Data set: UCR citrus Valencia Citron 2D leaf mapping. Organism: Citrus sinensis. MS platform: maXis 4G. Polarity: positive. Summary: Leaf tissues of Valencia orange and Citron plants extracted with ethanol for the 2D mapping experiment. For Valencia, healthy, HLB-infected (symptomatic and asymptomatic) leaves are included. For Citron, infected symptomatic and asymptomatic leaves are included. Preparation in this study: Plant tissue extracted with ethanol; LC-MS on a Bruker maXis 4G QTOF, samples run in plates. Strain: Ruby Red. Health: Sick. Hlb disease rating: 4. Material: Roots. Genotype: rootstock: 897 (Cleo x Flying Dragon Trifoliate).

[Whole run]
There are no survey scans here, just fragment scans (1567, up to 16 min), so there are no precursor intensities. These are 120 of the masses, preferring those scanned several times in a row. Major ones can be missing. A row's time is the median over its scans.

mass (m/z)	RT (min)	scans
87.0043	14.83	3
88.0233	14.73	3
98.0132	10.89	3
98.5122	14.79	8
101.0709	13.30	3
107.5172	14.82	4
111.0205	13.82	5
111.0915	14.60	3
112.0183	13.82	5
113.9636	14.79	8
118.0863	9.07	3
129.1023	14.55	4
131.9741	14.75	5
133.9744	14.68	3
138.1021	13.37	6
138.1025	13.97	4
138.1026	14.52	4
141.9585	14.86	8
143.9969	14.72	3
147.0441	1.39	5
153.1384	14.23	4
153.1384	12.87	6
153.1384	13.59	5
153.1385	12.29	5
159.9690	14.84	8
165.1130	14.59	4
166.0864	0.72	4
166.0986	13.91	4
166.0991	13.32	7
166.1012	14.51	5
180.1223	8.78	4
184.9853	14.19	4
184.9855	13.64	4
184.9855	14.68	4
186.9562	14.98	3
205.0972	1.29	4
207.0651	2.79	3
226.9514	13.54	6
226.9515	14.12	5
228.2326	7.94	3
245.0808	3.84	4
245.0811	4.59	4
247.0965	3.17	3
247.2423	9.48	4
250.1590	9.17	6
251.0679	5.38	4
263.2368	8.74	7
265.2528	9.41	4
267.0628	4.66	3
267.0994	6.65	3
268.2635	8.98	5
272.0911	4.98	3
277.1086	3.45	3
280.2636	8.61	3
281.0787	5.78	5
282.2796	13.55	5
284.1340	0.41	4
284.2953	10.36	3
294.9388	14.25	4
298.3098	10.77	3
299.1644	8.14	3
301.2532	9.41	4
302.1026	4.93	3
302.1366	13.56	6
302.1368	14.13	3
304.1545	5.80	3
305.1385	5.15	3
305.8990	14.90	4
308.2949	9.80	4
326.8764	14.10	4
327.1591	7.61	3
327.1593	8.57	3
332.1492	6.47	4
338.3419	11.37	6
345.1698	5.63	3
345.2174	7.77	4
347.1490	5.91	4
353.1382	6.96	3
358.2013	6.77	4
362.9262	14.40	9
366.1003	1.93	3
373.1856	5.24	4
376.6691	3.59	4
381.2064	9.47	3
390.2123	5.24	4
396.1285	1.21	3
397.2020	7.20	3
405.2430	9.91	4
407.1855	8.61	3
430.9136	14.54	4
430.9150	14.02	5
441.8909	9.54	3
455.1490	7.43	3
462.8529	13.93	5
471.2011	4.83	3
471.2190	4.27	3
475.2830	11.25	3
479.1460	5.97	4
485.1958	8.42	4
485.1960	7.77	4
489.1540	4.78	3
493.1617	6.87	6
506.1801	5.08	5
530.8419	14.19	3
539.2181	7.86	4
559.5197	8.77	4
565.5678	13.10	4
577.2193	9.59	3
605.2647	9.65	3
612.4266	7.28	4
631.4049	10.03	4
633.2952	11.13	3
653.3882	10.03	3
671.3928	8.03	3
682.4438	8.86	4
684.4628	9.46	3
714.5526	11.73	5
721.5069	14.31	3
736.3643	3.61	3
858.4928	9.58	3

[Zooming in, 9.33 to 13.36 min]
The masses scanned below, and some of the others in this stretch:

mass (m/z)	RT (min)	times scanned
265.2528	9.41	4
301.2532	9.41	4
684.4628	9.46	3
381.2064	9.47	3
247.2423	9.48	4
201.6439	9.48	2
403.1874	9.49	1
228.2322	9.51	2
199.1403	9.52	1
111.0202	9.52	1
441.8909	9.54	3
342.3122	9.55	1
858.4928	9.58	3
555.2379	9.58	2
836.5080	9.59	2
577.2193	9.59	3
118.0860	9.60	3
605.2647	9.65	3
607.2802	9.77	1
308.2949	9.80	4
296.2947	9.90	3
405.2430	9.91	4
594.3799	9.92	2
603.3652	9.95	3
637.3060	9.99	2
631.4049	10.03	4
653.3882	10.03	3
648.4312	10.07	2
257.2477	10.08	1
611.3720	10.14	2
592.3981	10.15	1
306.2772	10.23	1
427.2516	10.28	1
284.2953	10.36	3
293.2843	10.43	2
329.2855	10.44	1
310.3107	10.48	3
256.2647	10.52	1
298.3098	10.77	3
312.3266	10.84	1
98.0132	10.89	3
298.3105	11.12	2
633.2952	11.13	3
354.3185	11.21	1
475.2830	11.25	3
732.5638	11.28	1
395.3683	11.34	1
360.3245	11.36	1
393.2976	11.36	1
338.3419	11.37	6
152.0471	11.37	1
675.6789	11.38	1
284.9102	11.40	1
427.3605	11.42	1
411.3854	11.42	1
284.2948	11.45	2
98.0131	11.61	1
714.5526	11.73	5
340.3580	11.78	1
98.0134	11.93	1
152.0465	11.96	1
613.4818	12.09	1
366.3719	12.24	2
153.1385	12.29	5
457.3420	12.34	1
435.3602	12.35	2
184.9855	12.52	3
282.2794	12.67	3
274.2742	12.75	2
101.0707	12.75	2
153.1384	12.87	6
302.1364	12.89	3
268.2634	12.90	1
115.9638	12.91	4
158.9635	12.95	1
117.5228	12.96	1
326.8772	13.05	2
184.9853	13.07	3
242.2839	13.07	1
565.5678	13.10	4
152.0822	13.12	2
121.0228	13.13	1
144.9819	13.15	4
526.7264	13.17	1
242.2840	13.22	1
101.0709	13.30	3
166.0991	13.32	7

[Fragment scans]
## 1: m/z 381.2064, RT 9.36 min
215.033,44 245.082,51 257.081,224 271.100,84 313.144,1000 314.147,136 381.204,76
C24H29O4+; most likely C24H28O4 as [M+H]+. No structure assigned. Estimated probability 0.87.
Structure candidates for C24H28O4 [M+H]+, most likely first:
  Ponfolin, C=CC(C)(C)Oc1c2c(c(C(C)(C)C=C)c3oc(=O)ccc13)OC(C)(C)C=C2 (48%)
  Clausarin, C=CC(C)(C)c1cc2c(O)c3c(c(C(C)(C)C=C)c2oc1=O)OC(C)(C)C=C3 (6%)
  not listed (46%)
Peak formulas, by exact mass:
  m/z 381.204 C24H29O4+ (precursor)
  m/z 313.144 C19H21O4+
  m/z 257.081 C15H13O4+
  m/z 245.082 C14H13O4+
  m/z 215.033 C12H7O4+

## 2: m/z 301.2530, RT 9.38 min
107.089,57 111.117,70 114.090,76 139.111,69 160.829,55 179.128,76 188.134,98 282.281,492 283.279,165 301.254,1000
By mass alone: 111.117 C8H15+.

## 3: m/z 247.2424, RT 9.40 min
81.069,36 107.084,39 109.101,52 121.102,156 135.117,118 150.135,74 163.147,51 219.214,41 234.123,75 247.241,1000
Ion formula probably C18H31+.

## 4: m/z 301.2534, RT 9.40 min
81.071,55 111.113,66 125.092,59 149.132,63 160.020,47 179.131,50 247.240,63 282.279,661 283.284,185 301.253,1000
By mass alone: 149.132 C11H17+, 81.071 C6H9+.

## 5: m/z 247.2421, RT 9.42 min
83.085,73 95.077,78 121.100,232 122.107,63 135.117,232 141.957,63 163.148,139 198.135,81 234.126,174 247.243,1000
Ion formula probably C18H31+.

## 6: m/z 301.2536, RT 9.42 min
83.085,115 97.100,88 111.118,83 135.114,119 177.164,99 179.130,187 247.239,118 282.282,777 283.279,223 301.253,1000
By mass alone: 111.118 C8H15+, 97.100 C7H13+, 83.085 C6H11+.

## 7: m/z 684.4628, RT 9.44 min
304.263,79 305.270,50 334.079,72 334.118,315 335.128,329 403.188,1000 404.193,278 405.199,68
Formula candidates: C37H67NO8P+ 0.10.

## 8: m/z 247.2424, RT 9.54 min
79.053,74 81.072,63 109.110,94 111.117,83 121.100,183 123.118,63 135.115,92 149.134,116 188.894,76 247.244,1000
Ion formula probably C18H31+. Estimated probability 0.84.
Peak formulas, by exact mass:
  m/z 247.244 C18H31+ (precursor)
  m/z 149.134 C11H17+
  m/z 135.115 C10H15+
  m/z 123.118 C9H15+
  m/z 121.100 C9H13+
  m/z 111.117 C8H15+
  m/z 79.053 C6H7+

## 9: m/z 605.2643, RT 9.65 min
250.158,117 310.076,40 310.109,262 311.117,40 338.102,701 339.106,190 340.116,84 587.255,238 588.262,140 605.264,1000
Formula candidates: C29H41N4O8S+ 0.08. Mass differences fit H2O to 587.255.

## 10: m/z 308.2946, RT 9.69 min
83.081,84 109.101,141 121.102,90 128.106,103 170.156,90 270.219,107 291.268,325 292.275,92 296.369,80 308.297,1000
Tentatively the lipid FA 20:2 amide (C20H37NO, [M+H]+).

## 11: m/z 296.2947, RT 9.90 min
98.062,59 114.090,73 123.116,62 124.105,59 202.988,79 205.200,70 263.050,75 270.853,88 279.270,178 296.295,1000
Ion formula probably C19H38NO+.

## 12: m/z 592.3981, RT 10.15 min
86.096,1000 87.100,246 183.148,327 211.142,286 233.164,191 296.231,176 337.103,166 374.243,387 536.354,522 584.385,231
By mass alone: 86.096 C5H12N+. Commonly read as 86.096 (leucine or isoleucine immonium), though other structures fit.

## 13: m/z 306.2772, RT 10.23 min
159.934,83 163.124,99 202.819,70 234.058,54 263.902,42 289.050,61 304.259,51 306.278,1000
Ion formula probably C18H37NNaO+. This ion alone may not settle the call.

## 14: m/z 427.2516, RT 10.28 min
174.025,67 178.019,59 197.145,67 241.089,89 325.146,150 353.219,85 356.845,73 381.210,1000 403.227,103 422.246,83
Ion formula probably C26H35O5+. This scan alone may not settle the call.

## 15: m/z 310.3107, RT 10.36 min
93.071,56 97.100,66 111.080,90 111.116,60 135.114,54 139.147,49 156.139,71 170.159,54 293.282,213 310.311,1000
Tentatively the lipid FA 20:1 amide (C20H39NO, [M+H]+).

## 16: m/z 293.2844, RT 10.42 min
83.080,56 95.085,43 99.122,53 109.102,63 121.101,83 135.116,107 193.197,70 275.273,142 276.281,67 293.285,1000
Appears at about the same time as scan 15, and the two masses fit one molecule, C20H39NO, as [M+H]+ there and [M+H-NH3]+ here. That would make the ion C20H37O+.

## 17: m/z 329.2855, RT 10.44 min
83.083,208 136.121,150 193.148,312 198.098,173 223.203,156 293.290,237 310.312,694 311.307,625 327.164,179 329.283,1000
Unknown.

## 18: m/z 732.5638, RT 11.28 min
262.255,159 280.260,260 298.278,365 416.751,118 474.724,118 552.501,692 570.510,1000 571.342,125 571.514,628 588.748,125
Probably HexCer 34:1;O4, C40H77NO10, as [M+H]+. Estimated probability 0.75.
Peak formulas, by exact mass:
  m/z 570.510 C34H68NO5+
  m/z 552.501 C34H66NO4+
  m/z 262.255 C18H32N+

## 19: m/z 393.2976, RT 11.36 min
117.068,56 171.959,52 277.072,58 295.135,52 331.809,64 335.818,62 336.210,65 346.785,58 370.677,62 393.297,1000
Ion formula probably C24H41O4+. This scan alone may not settle the call.

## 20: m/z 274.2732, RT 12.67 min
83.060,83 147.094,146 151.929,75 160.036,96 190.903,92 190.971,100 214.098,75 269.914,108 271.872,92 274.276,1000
Ion formula probably C16H36NO2+. This scan alone may not settle the call.

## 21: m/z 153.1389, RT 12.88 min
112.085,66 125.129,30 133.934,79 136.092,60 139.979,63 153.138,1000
Ion formula probably C9H17N2+. This scan alone may not settle the call.

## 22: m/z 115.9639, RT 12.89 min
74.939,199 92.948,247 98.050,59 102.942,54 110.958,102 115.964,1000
Likely inorganic or metal-containing ion. Estimated probability 0.80.

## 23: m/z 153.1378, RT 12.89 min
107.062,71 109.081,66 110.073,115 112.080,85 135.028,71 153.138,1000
Ion formula probably C9H17N2+. This scan alone may not settle the call.

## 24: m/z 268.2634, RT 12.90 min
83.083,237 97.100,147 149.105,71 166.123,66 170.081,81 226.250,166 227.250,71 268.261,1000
Ion formula probably C17H34NO+.

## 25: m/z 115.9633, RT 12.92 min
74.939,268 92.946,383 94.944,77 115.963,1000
Likely inorganic or metal-containing ion. Estimated probability 0.80.

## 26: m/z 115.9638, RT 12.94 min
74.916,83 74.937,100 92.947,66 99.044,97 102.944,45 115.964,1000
Likely inorganic or metal-containing ion. This scan alone may not settle the call. Estimated probability 0.78.

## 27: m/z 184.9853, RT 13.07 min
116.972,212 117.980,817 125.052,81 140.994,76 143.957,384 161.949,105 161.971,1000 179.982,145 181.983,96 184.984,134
Likely inorganic or metal-containing ion. Estimated probability 0.80.

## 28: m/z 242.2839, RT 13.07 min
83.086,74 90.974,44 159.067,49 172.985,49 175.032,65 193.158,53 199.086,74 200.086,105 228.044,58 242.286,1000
Ion formula probably C16H36N+. This scan alone may not settle the call.

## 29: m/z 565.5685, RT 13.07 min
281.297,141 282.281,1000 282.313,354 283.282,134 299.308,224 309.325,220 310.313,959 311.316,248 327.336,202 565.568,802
[M+H]+ of C36H72N2O2; a weak lead is N-[2-(hexadecanoylamino)ethyl]octadecanamide, CCCCCCCCCCCCCCCCCC(=O)NCCNC(=O)CCCCCCCCCCCCCCC or something close to it. This scan alone may not settle the call. Estimated probability 0.69.
Peak formulas, by exact mass:
  m/z 565.568 C36H73N2O2+ (precursor)
  m/z 327.336 C20H43N2O+
  m/z 310.313 C20H40NO+
  m/z 309.325 C20H41N2+
  m/z 299.308 C18H39N2O+
  m/z 282.313 C19H40N+
  m/z 282.281 C18H36NO+
  m/z 281.297 C18H37N2+

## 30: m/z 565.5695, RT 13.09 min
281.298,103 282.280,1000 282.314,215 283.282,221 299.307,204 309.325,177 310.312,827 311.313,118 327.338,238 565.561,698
[M+H]+ of C36H72N2O2; probably N-[2-(hexadecanoylamino)ethyl]octadecanamide, CCCCCCCCCCCCCCCCCC(=O)NCCNC(=O)CCCCCCCCCCCCCCC or a near isomer. Estimated probability 0.71.
Peak formulas, by exact mass:
  m/z 565.561 C36H73N2O2+ (precursor)
  m/z 327.338 C20H43N2O+
  m/z 310.312 C20H40NO+
  m/z 309.325 C20H41N2+
  m/z 299.307 C18H39N2O+
  m/z 282.314 C19H40N+
  m/z 282.280 C18H36NO+

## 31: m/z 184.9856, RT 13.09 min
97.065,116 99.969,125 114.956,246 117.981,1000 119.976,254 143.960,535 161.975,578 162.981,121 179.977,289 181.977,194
Likely inorganic or metal-containing ion. This scan alone may not settle the call. Estimated probability 0.78.

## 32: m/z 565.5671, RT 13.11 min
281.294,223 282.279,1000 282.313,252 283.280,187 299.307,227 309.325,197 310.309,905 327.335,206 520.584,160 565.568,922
[M+H]+ of C36H72N2O2; probably N-[2-(hexadecanoylamino)ethyl]octadecanamide, CCCCCCCCCCCCCCCCCC(=O)NCCNC(=O)CCCCCCCCCCCCCCC or a near isomer. Estimated probability 0.71.
Peak formulas, by exact mass:
  m/z 565.568 C36H73N2O2+ (precursor)
  m/z 327.335 C20H43N2O+
  m/z 310.309 C20H40NO+
  m/z 309.325 C20H41N2+
  m/z 299.307 C18H39N2O+
  m/z 282.313 C19H40N+
  m/z 282.279 C18H36NO+
  m/z 281.294 C18H37N2+

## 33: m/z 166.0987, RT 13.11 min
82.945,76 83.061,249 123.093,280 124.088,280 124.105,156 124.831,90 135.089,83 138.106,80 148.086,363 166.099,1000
Formula candidates: C8H12N3O+ 0.44. Mass differences fit C2H2O to 124.088, HNCO to 123.093. By mass alone: 123.093 C7H11N2+, 83.061 C4H7N2+.

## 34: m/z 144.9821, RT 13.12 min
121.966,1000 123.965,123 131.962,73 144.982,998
Likely inorganic or metal-containing ion. Estimated probability 0.80.

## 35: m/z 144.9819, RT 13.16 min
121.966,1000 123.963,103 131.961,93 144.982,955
Likely inorganic or metal-containing ion. Estimated probability 0.80.

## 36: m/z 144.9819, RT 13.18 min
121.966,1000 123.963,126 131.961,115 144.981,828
Likely inorganic or metal-containing ion. Estimated probability 0.80.

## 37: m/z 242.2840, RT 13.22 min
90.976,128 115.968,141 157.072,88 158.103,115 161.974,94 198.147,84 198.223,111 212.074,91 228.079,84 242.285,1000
Ion formula probably C16H36N+.

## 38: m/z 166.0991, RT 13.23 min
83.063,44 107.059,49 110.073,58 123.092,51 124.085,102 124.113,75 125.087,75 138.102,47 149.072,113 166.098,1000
Ion formula probably C8H12N3O+. This scan alone may not settle the call.

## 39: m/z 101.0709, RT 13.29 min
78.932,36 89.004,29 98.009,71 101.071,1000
Ion formula probably C4H9N2O+. This scan alone may not settle the call.

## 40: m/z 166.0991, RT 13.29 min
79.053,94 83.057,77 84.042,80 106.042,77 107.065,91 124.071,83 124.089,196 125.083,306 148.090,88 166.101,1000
Mass differences fit H2O to 148.090, C2H2O to 124.089.

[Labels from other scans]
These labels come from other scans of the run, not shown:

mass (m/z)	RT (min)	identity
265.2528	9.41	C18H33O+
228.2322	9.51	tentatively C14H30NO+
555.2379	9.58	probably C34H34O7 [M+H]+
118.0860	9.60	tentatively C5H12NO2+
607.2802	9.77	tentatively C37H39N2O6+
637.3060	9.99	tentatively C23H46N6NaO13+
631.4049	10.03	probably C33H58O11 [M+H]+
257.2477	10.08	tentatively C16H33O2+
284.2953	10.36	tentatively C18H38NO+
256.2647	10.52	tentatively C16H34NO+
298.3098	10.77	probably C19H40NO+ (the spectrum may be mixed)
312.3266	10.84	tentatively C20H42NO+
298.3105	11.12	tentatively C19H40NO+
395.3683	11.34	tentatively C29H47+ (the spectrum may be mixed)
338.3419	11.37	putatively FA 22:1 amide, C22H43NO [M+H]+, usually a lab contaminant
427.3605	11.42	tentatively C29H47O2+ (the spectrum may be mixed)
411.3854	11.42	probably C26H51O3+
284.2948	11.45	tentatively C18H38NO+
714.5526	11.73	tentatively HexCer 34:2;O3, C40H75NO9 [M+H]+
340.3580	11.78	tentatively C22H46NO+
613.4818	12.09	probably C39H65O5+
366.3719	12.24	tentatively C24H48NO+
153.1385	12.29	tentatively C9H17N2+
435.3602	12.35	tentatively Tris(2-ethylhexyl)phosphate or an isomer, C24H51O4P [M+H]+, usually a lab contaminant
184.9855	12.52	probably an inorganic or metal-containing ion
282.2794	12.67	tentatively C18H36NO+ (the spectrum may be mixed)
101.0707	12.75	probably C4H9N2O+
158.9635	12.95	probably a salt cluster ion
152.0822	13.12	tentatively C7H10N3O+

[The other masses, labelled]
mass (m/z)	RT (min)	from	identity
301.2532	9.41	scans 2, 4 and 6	unassigned
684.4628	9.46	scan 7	unassigned
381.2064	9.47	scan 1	probably C24H28O4 [M+H]+
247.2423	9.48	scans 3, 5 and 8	tentatively C18H31+
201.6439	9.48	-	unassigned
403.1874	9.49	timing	probably [M+Na]+ of the molecule that gives 381.2064 (C24H28O4)
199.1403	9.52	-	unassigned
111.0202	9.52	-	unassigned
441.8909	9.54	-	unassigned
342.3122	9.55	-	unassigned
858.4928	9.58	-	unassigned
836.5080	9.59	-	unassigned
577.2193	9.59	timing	probably [M+Na]+ of the molecule that gives 555.2379 (C34H34O7)
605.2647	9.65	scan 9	unassigned
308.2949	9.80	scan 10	tentatively FA 20:2 amide, C20H37NO [M+H]+
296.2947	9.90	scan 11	tentatively C19H38NO+
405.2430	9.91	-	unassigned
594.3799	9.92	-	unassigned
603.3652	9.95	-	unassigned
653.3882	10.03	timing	probably [M+Na]+ of the molecule that gives 631.4049 (C33H58O11)
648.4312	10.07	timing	probably [M+NH4]+ of the molecule that gives 631.4049 (C33H58O11)
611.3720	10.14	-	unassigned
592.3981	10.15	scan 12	unassigned
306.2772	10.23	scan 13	tentatively C18H37NNaO+
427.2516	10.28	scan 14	tentatively C26H35O5+
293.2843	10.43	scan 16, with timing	probably [M+H-NH3]+ of the molecule that gives 310.3107 (tentatively FA 20:1 amide)
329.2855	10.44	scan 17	unassigned
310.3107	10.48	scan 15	tentatively FA 20:1 amide, C20H39NO [M+H]+
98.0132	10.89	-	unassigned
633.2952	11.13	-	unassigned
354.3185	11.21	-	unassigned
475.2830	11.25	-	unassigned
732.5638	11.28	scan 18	likely HexCer 34:1;O4, C40H77NO10 [M+H]+
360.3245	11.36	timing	probably [M+Na]+ of the molecule that gives 338.3419 (putatively FA 22:1 amide), usually a lab contaminant
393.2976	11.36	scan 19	tentatively C24H41O4+
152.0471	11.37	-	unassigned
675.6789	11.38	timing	probably [2M+H]+ of the molecule that gives 338.3419 (putatively FA 22:1 amide), usually a lab contaminant
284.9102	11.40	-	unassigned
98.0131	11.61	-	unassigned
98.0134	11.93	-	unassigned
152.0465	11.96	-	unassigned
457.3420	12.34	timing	probably [M+Na]+ of the molecule that gives 435.3602 (tentatively Tris(2-ethylhexyl)phosphate or an isomer), usually a lab contaminant
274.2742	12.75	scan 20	tentatively C16H36NO2+
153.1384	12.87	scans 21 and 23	tentatively C9H17N2+
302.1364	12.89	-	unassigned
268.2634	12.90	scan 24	tentatively C17H34NO+
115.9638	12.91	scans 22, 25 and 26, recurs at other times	probably an inorganic or metal-containing ion (perhaps background, or a peak's tail)
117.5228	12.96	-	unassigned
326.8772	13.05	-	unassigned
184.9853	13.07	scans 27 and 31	probably an inorganic or metal-containing ion
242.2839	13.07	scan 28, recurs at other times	tentatively C16H36N+ (perhaps background, or a peak's tail)
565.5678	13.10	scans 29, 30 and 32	likely N-[2-(hexadecanoylamino)ethyl]octadecanamide or an isomer, C36H72N2O2 [M+H]+, usually a lab contaminant
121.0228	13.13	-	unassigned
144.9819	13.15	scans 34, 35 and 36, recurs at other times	probably an inorganic or metal-containing ion (perhaps background, or a peak's tail)
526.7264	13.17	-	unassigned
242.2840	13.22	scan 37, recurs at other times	tentatively C16H36N+ (perhaps background, or a peak's tail)
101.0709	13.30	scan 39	tentatively C4H9N2O+
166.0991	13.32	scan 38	tentatively C8H12N3O+

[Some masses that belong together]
- At 9.47 min, 2 masses probably come from one molecule, C24H28O4: 381.2064 [M+H]+ and 403.1874 [M+Na]+.
- At 9.58 min, 2 masses probably come from one molecule, C34H34O7: 555.2379 [M+H]+ and 577.2193 [M+Na]+.
- At 10.03 min, 3 masses probably come from one molecule, C33H58O11: 631.4049 [M+H]+, 653.3882 [M+Na]+ and 648.4312 [M+NH4]+.
- At 10.48 min, 2 masses probably come from one molecule, tentatively FA 20:1 amide (C20H39NO): 310.3107 [M+H]+ and 293.2843 [M+H-NH3]+.
- At 11.37 min, 3 masses probably come from one molecule, putatively FA 22:1 amide (C22H43NO), usually a lab contaminant: 338.3419 [M+H]+, 360.3245 [M+Na]+ and 675.6789 [2M+H]+.
- At 12.35 min, 2 masses probably come from one molecule, tentatively Tris(2-ethylhexyl)phosphate or an isomer (C24H51O4P), usually a lab contaminant: 435.3602 [M+H]+ and 457.3420 [M+Na]+.